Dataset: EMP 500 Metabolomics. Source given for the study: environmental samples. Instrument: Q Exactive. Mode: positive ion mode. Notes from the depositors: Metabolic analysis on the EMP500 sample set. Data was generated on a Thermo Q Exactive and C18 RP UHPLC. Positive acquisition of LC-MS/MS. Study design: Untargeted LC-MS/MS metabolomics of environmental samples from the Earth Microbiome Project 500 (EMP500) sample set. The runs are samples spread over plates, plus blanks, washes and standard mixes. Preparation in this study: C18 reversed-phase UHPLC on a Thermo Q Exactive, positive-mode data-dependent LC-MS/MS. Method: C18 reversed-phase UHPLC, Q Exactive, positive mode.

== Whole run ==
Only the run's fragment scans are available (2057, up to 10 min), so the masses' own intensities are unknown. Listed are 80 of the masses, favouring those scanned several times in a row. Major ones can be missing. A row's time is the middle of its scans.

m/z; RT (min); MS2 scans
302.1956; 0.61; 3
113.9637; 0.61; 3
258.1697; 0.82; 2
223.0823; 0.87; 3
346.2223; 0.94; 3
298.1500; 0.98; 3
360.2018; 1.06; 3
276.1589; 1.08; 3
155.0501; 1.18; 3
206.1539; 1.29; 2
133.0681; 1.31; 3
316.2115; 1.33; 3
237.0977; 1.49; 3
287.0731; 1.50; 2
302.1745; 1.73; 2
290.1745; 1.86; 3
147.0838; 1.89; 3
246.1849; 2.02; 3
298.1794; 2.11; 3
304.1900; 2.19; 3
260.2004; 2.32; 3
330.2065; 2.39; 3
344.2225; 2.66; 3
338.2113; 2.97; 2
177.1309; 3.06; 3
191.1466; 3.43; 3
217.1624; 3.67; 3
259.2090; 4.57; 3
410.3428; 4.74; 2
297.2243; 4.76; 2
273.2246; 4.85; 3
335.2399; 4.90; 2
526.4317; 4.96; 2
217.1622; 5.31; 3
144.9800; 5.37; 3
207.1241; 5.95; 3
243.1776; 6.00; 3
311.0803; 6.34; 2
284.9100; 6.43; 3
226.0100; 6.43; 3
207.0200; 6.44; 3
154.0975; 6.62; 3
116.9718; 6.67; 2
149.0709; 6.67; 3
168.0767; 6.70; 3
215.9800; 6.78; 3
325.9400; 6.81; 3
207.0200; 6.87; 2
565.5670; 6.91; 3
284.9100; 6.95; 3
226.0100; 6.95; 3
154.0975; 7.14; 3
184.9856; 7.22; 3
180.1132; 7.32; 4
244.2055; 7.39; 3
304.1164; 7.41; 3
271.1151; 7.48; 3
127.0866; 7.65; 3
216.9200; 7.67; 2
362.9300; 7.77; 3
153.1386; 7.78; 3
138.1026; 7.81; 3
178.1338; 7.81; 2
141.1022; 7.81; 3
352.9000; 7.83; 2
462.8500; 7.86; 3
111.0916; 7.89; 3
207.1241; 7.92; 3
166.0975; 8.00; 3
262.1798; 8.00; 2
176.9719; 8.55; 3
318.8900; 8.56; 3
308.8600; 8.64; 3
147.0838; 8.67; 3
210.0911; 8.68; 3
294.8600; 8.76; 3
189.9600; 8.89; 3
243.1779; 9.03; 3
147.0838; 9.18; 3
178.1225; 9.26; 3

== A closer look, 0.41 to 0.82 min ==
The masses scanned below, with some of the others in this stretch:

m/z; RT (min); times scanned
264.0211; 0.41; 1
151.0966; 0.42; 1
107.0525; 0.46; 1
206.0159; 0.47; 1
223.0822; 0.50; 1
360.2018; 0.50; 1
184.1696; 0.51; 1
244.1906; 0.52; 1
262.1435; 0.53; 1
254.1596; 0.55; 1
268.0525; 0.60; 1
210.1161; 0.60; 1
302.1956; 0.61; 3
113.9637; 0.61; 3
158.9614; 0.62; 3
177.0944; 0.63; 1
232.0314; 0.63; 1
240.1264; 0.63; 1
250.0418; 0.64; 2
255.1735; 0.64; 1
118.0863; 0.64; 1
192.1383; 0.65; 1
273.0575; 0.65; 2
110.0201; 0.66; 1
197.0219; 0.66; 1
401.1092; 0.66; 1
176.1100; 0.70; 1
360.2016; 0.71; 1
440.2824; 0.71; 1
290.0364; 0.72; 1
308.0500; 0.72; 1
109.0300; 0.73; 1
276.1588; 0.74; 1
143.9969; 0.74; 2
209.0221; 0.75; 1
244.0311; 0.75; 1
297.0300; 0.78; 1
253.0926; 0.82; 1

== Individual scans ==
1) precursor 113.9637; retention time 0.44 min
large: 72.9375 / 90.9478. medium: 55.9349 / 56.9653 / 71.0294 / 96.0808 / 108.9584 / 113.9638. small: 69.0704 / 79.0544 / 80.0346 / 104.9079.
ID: Probably not a sample metabolite as such: iron adduct ion, FeC2H4NO+.

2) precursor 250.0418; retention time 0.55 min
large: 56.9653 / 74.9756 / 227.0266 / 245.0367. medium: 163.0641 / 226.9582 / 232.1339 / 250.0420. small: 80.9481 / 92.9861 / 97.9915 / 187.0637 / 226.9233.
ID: Probably not a sample metabolite as such: calcium adduct ion, CaC7H16NO4S+.

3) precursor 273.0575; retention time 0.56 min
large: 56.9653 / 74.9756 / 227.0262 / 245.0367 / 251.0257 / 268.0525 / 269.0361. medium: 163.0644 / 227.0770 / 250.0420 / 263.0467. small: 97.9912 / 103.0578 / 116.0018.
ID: Ion formula probably C9H14NaO8+. This scan alone may not settle the call. Much of the strong signal is not assigned to this ion.

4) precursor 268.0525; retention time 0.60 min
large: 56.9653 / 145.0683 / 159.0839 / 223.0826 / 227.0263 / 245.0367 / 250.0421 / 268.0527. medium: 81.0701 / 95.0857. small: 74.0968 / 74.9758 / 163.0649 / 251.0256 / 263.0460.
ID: Precursor loses H2O to 250.0421. No confident formula. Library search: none.

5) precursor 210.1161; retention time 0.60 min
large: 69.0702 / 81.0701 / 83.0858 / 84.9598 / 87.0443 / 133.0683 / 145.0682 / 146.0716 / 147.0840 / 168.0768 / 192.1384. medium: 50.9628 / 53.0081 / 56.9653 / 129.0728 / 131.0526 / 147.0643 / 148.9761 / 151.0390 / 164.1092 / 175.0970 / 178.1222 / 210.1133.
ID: Formula candidates: C8H20NO3S+, score 0.70. Top candidate: [M+H]+ of C8H19NO3S. If C8H20NO3S+: fragment formulas: 147.0840 C7H15OS+, 145.0682 C7H13OS+, 133.0683 C6H13OS+, 131.0526 C6H11OS+, 129.0728 C7H13S+, 87.0443 C4H7O2+, 83.0858 C6H11+, 81.0701 C6H9+, 69.0702 C5H9+. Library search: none.

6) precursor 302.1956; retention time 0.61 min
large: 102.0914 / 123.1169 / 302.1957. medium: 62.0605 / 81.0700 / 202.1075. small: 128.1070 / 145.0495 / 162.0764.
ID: [M+H]+ of C15H27NO5; a weak lead is CC1(C)CC(OC(=O)CCC(=O)O)CC(C)(C)N1CCO or something close to it.
Annotated peaks:
302.1957 C15H28NO5+ (precursor)
202.1075 C9H16NO4+
162.0764 C6H12NO4+
128.1070 C7H14NO+
123.1169 C9H15+
102.0914 C5H12NO+
81.0700 C6H9+
62.0605 C2H8NO+

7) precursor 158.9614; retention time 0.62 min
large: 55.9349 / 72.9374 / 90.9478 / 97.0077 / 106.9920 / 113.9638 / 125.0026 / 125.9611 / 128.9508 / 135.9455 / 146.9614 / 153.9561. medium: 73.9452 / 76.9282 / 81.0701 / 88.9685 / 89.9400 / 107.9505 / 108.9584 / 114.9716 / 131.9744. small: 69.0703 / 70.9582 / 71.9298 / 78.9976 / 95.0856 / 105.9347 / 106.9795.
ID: Likely salt cluster ion.

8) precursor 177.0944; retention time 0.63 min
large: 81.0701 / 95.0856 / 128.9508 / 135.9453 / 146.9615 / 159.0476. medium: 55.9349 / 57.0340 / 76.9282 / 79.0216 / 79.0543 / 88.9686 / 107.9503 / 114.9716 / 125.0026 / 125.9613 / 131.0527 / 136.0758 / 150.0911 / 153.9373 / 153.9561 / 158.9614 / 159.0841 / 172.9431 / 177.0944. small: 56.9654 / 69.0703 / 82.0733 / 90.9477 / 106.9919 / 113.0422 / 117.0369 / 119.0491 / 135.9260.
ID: C8H17O2S+; most likely C8H16O2S as [M+H]+. No structure assigned. Much of the strong signal is not assigned to this ion.

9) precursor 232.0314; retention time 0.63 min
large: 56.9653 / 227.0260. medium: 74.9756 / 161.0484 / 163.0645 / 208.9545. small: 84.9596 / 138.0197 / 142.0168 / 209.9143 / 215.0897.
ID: Probably not a sample metabolite as such: calcium adduct ion, CaC7H14NO3S+.

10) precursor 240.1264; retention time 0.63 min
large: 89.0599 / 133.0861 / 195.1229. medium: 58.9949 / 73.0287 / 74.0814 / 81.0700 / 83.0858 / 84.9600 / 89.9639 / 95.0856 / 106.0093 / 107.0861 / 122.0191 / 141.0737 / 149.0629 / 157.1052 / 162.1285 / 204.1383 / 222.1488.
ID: Fragments with one fitting formula: 162.1285 C11H16N+, 107.0861 C8H11+, 95.0856 C7H11+, 89.0599 C4H9O2+, 83.0858 C6H11+, 81.0700 C6H9+. No confident formula. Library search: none.

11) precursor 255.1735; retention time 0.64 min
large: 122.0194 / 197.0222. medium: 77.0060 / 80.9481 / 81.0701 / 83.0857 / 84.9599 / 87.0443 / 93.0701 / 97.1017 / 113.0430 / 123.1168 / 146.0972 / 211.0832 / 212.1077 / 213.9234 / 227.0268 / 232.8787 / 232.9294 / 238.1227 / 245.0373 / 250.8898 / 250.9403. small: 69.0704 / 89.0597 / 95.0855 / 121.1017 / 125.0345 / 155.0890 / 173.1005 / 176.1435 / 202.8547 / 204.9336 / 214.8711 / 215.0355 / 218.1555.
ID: Fragments with one fitting formula: 123.1168 C9H15+, 97.1017 C7H13+, 93.0701 C7H9+, 83.0857 C6H11+, 81.0701 C6H9+. No confident formula. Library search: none.

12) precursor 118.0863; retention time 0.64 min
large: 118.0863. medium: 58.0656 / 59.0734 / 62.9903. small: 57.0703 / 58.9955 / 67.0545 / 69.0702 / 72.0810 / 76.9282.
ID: Composition C5H12NO2+; not identified further.

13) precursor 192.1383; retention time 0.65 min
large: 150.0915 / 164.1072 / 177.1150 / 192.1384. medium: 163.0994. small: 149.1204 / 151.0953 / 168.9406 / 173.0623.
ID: C12H18NO+; most likely C12H17NO as [M+H]+. No structure assigned.
Annotated peaks:
192.1384 C12H18NO+ (precursor)
164.1072 C10H14NO+
163.0994 C10H13NO+•
150.0915 C9H12NO+

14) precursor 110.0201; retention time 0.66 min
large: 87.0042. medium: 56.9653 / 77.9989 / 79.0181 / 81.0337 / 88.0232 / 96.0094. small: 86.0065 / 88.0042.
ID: Likely inorganic or metal-containing ion. This scan alone may not settle the call.

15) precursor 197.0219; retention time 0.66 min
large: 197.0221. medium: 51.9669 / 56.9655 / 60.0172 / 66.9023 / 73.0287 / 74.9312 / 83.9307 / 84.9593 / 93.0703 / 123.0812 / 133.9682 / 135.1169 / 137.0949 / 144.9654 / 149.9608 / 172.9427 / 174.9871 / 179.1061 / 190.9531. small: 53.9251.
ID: Likely inorganic or metal-containing ion. This scan alone may not settle the call.

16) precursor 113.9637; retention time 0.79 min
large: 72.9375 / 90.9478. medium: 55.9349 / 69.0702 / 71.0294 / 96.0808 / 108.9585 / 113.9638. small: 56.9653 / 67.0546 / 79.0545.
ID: Probably not a sample metabolite as such: iron adduct ion, FeC2H4NO+.

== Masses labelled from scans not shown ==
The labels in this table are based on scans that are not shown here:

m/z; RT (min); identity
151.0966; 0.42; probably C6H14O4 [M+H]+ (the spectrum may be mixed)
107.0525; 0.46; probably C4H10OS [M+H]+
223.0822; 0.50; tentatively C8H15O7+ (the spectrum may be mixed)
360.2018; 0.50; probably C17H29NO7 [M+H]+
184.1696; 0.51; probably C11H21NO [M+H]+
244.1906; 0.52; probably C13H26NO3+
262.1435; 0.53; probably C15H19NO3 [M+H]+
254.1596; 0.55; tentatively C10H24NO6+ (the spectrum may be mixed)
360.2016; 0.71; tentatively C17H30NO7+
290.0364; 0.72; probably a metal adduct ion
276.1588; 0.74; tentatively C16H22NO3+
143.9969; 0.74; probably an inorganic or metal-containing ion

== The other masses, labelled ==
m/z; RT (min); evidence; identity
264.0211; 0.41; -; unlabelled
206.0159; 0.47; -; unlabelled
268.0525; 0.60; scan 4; unlabelled
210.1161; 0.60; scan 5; unlabelled
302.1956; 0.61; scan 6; tentatively CC1(C)CC(OC(=O)CCC(=O)O)CC(C)(C)N1CCO or an isomer, C15H27NO5 [M+H]+, usually a lab contaminant
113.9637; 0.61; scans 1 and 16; probably an iron adduct ion
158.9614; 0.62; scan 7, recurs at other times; probably a salt cluster ion (perhaps background, or a peak's tail)
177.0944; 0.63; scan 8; probably C8H16O2S [M+H]+ (the spectrum may be mixed)
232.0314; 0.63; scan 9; probably a calcium adduct ion
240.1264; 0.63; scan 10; unlabelled
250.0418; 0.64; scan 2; probably a calcium adduct ion
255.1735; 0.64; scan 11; unlabelled
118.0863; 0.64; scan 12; probably C5H12NO2+
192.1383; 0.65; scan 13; probably C12H17NO [M+H]+
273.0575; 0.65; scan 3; tentatively C9H14NaO8+ (the spectrum may be mixed)
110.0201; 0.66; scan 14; probably an inorganic or metal-containing ion
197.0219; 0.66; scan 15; probably an inorganic or metal-containing ion
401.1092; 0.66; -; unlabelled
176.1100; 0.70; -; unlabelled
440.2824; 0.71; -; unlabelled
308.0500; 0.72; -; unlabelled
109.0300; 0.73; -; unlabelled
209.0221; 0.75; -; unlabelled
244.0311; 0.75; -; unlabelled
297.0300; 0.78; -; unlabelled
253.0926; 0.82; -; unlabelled